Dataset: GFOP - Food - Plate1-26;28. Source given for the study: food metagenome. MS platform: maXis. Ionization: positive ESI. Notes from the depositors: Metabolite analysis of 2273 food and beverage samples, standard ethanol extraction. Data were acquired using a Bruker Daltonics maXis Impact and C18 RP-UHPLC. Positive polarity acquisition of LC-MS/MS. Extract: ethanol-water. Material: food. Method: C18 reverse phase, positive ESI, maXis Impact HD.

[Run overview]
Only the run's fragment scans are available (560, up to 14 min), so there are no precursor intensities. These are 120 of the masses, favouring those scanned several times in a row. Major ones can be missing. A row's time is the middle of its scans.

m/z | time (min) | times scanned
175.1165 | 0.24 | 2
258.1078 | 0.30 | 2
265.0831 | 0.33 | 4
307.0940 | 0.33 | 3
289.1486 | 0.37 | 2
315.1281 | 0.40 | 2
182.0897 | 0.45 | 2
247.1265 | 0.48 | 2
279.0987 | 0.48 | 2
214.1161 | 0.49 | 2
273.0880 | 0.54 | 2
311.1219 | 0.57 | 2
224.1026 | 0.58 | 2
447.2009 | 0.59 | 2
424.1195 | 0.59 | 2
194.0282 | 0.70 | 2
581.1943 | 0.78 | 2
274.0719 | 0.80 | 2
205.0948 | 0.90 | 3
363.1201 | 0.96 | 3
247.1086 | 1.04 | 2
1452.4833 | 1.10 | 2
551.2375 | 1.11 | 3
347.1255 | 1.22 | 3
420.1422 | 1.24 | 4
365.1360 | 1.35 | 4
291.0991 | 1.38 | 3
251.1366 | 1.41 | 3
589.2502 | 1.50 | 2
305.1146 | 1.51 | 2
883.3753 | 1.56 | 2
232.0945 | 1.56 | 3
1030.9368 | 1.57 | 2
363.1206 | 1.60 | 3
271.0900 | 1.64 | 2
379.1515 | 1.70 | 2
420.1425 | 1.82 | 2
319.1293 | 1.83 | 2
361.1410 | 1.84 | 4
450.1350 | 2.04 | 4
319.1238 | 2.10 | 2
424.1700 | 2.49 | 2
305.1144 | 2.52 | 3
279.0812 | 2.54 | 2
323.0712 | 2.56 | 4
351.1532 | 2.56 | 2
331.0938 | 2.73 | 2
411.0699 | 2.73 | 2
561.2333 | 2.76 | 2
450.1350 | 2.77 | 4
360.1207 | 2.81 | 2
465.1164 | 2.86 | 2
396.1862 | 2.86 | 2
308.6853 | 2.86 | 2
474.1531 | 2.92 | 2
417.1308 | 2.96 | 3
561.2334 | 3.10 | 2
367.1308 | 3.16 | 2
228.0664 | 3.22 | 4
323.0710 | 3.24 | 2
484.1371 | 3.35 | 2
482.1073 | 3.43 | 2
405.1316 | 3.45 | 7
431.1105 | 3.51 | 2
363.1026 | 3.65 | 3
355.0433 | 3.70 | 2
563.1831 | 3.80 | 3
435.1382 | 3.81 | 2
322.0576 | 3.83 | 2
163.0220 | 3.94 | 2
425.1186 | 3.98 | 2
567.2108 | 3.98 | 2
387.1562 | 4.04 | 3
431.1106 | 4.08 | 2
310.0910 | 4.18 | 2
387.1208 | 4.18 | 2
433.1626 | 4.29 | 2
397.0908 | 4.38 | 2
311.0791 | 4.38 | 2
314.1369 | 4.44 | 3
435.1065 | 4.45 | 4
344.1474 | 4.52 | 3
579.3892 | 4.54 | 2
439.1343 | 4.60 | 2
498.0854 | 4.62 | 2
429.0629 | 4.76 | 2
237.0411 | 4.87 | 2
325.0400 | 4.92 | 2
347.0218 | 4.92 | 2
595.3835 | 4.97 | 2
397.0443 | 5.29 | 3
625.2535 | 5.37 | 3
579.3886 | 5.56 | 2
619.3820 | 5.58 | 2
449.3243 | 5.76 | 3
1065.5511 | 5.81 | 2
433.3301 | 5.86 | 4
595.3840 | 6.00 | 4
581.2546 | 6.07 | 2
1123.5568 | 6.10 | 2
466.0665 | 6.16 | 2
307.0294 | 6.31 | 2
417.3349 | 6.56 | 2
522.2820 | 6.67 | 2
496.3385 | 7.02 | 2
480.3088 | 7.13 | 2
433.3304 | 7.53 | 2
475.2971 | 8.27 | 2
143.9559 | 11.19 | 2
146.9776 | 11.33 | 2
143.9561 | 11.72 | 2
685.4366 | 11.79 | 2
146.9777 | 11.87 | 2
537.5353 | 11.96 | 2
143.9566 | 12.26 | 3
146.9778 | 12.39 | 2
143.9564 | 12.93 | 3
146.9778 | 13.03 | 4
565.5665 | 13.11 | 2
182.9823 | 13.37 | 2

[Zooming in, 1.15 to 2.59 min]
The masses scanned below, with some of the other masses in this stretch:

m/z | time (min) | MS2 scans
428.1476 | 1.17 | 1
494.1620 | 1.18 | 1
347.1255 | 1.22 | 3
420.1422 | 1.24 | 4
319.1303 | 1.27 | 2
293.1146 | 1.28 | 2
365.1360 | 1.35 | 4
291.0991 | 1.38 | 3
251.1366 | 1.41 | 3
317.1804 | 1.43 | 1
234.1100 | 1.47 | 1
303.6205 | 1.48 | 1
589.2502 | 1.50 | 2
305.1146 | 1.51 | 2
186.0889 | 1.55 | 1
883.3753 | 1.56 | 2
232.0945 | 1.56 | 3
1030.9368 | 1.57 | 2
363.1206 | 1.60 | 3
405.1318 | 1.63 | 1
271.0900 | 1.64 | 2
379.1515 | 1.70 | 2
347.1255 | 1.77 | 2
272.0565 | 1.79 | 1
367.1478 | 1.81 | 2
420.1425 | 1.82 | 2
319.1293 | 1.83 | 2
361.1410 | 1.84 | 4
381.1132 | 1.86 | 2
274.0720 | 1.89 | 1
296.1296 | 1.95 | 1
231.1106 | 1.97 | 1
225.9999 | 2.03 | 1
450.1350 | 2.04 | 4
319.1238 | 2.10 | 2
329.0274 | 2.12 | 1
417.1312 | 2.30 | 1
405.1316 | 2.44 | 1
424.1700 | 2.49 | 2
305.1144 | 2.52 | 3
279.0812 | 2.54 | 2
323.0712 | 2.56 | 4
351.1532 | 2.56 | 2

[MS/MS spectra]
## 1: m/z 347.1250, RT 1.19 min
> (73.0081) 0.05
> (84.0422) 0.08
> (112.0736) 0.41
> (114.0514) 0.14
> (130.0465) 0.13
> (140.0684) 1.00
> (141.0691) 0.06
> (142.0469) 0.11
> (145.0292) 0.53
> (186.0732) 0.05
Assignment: C14H23N2O6S+; most likely C14H22N2O6S as [M+H]+. No structure assigned.

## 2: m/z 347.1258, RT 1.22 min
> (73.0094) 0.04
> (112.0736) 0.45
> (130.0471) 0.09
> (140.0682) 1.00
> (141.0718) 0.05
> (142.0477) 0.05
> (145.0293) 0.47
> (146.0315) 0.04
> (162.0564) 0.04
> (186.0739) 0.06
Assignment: C14H23N2O6S+; most likely C14H22N2O6S as [M+H]+. No structure assigned. Some main peaks are unassigned, so the spectrum may be mixed.

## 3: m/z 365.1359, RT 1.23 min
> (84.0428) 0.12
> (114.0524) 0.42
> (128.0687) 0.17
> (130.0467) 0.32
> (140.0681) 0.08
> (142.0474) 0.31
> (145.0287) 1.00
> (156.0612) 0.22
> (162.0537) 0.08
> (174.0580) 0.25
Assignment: Ion formula probably C14H25N2O7S+. Another ion of the same compound would help confirm this.

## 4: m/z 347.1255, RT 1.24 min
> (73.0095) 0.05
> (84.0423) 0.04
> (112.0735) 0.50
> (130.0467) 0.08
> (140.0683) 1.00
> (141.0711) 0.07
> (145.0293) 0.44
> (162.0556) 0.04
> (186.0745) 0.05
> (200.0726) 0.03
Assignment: C14H23N2O6S+; most likely C14H22N2O6S as [M+H]+. No structure assigned. Some main peaks are unassigned, so the spectrum may be mixed.

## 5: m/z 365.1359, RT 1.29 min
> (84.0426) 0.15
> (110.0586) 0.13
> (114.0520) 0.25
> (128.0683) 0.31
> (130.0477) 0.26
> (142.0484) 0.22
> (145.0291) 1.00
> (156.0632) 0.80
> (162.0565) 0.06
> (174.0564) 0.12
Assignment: Ion formula probably C14H25N2O7S+. Another ion of the same compound would help confirm this.

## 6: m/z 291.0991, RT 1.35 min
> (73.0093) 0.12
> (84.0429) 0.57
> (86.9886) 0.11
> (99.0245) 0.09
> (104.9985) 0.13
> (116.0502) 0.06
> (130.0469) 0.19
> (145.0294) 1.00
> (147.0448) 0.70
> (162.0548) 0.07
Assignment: The ion is C11H19N2O5S+. A better scan would help confirm this.

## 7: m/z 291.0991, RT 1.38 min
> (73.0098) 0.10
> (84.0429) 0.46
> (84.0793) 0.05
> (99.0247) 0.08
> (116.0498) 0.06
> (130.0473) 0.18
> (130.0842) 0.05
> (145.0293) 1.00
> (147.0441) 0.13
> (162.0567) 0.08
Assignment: The ion is C11H19N2O5S+. A better scan would help confirm this.

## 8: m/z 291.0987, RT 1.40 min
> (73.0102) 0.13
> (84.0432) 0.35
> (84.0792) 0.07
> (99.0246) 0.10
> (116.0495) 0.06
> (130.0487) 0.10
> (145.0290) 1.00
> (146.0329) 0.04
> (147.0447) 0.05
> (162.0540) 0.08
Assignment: [M+H]+ of C11H18N2O5S; best candidate, uncertain: CC=CSCC(NC(=O)CCC(N)C(=O)O)C(=O)O.
Possible structures for C11H18N2O5S [M+H]+ (probability):
CC=CSCC(NC(=O)CCC(N)C(=O)O)C(=O)O 63%
not listed 37%
Assigned peaks:
73.0102 C3H5S+
84.0432 C4H6NO+
116.0495 C8H6N+
147.0447 C9H7O2+
162.0540 C9H8NO2+

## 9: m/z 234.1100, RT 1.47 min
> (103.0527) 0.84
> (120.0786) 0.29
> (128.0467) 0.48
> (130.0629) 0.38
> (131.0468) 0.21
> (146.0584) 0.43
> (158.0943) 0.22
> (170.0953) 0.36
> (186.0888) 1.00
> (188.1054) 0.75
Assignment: Ion formula probably C13H16NO3+. Some main peaks are unassigned, so the spectrum may be mixed.

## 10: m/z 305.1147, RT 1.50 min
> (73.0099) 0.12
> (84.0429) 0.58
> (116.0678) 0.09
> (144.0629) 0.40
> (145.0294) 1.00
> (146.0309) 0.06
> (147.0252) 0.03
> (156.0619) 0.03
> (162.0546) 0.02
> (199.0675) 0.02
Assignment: C12H21N2O5S+; most likely C12H20N2O5S as [M+H]+. No structure assigned.

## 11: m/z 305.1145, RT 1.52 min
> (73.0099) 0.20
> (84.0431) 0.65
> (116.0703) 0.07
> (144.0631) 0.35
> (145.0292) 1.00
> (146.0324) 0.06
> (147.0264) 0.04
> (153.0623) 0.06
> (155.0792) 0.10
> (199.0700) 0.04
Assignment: C12H21N2O5S+; most likely C12H20N2O5S as [M+H]+. No structure assigned.

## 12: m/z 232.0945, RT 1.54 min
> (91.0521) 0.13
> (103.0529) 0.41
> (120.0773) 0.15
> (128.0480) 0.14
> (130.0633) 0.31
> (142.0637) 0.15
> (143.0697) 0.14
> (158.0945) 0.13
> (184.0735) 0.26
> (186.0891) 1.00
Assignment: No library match. Formula: undetermined. Losses from the precursor: CH2O2 to 186.0891, C2H2O3 to 158.0945, C5H7NO3 to 103.0529.

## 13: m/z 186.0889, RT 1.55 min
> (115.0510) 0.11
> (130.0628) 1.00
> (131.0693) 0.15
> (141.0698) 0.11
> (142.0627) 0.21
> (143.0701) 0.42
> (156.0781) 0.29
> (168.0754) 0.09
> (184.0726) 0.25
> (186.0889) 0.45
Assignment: The ion is C12H12NO+. Possibly formed in the source. Some main peaks are unassigned, so the spectrum may be mixed.

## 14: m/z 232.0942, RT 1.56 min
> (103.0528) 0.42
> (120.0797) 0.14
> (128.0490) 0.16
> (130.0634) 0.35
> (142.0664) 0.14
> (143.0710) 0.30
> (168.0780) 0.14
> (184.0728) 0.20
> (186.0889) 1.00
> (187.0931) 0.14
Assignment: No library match. Formula: undetermined. Losses from the precursor: CH2O2 to 186.0889, C5H7NO3 to 103.0528. Fragments with one fitting formula: 120.0797 C8H10N+.

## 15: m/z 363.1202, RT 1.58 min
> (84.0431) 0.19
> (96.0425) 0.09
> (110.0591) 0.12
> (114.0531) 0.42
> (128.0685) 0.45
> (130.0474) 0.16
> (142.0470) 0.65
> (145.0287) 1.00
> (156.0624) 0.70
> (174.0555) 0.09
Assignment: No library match. Formula: undetermined.

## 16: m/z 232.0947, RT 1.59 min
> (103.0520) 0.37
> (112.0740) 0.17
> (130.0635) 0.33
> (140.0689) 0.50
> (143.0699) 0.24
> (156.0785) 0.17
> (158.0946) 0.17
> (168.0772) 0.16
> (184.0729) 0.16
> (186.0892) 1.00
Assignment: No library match. Formula: undetermined. Losses from the precursor: CH2O2 to 186.0892, C2H2O3 to 158.0946.

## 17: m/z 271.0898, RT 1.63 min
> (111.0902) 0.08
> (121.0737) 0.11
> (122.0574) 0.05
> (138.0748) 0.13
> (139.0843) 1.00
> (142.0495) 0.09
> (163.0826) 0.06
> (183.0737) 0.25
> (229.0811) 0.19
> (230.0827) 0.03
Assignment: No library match. Formula: undetermined. Losses from the precursor: C2H2O to 229.0811. Fragments with one fitting formula: 142.0495 C6H8NO3+.

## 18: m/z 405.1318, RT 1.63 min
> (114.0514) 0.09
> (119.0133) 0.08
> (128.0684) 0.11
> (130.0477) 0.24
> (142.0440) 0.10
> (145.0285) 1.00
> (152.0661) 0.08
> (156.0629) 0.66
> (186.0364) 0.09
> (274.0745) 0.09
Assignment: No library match. Formula: undetermined.

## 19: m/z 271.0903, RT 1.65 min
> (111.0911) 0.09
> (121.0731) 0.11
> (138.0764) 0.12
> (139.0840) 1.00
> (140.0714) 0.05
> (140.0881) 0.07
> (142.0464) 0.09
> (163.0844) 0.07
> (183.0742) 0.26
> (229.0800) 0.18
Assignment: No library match. Formula: undetermined. Losses from the precursor: C2H2O to 229.0800. Fragments with one fitting formula: 111.0911 C6H11N2+.

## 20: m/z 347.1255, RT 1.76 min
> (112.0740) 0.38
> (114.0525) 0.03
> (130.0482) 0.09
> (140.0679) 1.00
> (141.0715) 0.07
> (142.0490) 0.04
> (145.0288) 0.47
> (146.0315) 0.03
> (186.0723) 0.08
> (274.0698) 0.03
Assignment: C14H23N2O6S+; most likely C14H22N2O6S as [M+H]+. No structure assigned. Some main peaks are unassigned, so the spectrum may be mixed.

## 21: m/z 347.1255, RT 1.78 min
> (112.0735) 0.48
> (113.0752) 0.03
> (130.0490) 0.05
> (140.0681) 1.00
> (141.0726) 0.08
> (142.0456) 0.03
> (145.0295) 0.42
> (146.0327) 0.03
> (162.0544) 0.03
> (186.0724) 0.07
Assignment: C14H23N2O6S+; most likely C14H22N2O6S as [M+H]+. No structure assigned. Some main peaks are unassigned, so the spectrum may be mixed.

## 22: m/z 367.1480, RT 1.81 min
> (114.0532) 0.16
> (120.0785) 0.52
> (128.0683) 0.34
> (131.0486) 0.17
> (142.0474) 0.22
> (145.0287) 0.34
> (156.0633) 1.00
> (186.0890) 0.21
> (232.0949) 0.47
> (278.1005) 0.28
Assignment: C17H23N2O7+; most likely C17H22N2O7 as [M+H]+. No structure assigned.

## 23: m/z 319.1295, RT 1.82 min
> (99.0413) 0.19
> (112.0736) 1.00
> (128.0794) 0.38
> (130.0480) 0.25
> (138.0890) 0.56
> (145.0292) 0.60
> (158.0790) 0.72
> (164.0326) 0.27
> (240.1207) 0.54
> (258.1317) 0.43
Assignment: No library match. Formula: undetermined.

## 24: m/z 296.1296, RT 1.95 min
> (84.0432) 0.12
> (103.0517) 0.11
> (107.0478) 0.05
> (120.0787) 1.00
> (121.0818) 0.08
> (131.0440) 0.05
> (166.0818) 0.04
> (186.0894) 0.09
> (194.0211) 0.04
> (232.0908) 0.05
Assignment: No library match. Candidate ion formulas, none certain: C15H22NO3S+, score 0.11.

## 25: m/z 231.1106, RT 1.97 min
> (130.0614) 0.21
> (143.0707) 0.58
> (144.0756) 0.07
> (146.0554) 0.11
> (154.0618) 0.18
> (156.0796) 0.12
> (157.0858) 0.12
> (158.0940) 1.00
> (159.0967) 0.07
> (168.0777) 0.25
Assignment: The ion is C13H15N2O2+. A better scan would help confirm this. Some main peaks are unassigned, so the spectrum may be mixed.

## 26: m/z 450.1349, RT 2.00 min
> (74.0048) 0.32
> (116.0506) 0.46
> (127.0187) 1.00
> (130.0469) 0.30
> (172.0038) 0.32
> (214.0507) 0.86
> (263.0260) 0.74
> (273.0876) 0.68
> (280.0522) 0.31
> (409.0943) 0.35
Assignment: Tentatively CC=CSCC(NC(=O)CCC(N)C(=O)O)C(=O)NC(CS(=O)C=CC)C(=O)O or a related isomer (C17H27N3O7S2, [M+H]+).
Assigned peaks:
74.0048 C2H4NS+
127.0187 C4H5N3S+•
263.0260 C6H15O7S2+
273.0876 C14H13N2O4+
409.0943 C14H23N3O7S2+•

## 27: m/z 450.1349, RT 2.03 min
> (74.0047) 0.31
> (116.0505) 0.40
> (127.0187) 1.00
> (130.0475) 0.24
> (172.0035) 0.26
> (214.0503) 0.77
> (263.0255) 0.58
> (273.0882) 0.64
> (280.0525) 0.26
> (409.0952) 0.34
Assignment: Tentatively CC=CSCC(NC(=O)CCC(N)C(=O)O)C(=O)NC(CS(=O)C=CC)C(=O)O or a related isomer (C17H27N3O7S2, [M+H]+).
Assigned peaks:
127.0187 C4H5N3S+•
263.0255 C6H15O7S2+
273.0882 C11H17N2O4S+
409.0952 C14H23N3O7S2+•

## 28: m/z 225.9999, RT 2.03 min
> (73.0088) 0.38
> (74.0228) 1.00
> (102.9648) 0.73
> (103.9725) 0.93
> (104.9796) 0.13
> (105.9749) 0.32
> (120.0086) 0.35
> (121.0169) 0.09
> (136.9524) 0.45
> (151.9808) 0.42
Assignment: Ion formula probably C6H12NO2S3+. This spectrum alone may not be enough to confirm it.

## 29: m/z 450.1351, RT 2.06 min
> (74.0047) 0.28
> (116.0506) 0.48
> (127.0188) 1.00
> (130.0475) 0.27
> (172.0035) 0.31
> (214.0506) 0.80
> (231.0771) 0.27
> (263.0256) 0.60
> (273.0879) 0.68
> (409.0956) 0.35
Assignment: Tentatively CC=CSCC(NC(=O)CCC(N)C(=O)O)C(=O)NC(CS(=O)C=CC)C(=O)O or a related isomer (C17H27N3O7S2, [M+H]+).
Assigned peaks:
74.0047 C2H4NS+
127.0188 C4H5N3S+•
231.0771 C12H11N2O3+
263.0256 C6H15O7S2+
273.0879 C14H13N2O4+
409.0956 C14H23N3O7S2+•

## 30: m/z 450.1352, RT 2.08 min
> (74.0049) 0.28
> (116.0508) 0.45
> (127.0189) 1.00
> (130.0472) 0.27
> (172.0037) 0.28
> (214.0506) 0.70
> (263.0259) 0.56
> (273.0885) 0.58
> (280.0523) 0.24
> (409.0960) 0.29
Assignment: Tentatively CC=CSCC(NC(=O)CCC(N)C(=O)O)C(=O)NC(CS(=O)C=CC)C(=O)O or a related isomer (C17H27N3O7S2, [M+H]+).
Assigned peaks:
74.0049 C2H4NS+
127.0189 C4H5N3S+•
263.0259 C6H15O7S2+
273.0885 C11H17N2O4S+
409.0960 C14H23N3O7S2+•

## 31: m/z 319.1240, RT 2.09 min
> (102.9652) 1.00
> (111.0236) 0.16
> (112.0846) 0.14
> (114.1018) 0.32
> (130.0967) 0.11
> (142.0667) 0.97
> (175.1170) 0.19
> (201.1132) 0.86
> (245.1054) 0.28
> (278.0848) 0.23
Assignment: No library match. Formula: undetermined. Fragments with one fitting formula: 130.0967 C5H12N3O+, 114.1018 C5H12N3+.

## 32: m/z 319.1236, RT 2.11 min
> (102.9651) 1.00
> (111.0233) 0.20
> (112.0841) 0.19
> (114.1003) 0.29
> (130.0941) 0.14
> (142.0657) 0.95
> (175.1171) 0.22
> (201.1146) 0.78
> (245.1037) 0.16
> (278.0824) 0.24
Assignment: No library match. Formula: undetermined. Fragments with one fitting formula: 142.0657 C10H8N+.

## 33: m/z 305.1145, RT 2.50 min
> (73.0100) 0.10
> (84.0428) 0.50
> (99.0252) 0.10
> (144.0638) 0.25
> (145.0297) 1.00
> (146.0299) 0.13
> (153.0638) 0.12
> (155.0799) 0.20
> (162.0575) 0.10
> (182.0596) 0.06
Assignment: C12H21N2O5S+; most likely C12H20N2O5S as [M+H]+. No structure assigned.

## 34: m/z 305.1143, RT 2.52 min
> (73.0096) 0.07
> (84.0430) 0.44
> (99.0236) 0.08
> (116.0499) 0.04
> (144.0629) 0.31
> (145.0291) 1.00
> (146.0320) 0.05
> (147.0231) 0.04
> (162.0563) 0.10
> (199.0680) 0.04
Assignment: C12H21N2O5S+; most likely C12H20N2O5S as [M+H]+. No structure assigned.

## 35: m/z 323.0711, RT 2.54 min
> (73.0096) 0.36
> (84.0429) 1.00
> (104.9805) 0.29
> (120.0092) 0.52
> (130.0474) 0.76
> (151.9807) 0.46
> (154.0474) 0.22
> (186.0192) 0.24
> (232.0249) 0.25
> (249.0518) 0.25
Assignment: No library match. Candidate ion formulas, none certain: C7H17N4NaO7P+, score 0.11.

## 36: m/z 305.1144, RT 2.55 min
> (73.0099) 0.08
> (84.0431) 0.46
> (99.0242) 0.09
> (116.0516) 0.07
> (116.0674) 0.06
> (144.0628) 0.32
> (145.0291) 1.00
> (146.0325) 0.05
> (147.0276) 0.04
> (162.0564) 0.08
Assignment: C12H21N2O5S+; most likely C12H20N2O5S as [M+H]+. No structure assigned.

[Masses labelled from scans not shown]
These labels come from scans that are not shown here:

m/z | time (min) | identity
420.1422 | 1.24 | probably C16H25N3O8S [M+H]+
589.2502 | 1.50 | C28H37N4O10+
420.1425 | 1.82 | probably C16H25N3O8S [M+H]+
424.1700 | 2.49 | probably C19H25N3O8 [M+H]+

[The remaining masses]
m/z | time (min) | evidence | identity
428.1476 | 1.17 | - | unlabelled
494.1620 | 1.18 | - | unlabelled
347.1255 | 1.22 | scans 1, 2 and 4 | probably C14H22N2O6S [M+H]+
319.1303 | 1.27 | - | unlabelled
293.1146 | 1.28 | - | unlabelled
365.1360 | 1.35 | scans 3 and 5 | tentatively C14H25N2O7S+
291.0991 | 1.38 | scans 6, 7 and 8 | tentatively CC=CSCC(NC(=O)CCC(N)C(=O)O)C(=O)O, C11H18N2O5S [M+H]+
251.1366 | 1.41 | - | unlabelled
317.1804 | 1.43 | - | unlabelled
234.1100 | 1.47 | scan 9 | tentatively C13H16NO3+ (the spectrum may be mixed)
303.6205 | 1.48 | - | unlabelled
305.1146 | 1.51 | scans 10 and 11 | probably C12H20N2O5S [M+H]+
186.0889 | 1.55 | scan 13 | probably C12H12NO+ (the spectrum may be mixed)
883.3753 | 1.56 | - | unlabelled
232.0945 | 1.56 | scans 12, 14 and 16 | unlabelled
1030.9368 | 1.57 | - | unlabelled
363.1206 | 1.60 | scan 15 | unlabelled
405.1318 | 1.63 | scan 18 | unlabelled
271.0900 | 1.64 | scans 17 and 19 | unlabelled
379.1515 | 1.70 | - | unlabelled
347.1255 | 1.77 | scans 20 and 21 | probably C14H22N2O6S [M+H]+ (the spectrum may be mixed)
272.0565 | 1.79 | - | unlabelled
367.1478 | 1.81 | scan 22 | probably C17H22N2O7 [M+H]+
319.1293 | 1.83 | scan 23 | unlabelled
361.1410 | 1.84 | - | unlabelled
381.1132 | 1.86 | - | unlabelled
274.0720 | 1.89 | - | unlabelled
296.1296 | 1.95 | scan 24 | unlabelled
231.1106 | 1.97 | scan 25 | probably C13H15N2O2+ (the spectrum may be mixed)
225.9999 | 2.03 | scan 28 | tentatively C6H12NO2S3+
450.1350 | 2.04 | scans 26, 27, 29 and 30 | tentatively CC=CSCC(NC(=O)CCC(N)C(=O)O)C(=O)NC(CS(=O)C=CC)C(=O)O or an isomer, C17H27N3O7S2 [M+H]+
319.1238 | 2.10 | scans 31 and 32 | unlabelled
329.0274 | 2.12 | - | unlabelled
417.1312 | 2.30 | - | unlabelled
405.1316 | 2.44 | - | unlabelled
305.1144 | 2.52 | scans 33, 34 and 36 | probably C12H20N2O5S [M+H]+
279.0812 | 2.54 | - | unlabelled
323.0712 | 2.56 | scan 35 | unlabelled
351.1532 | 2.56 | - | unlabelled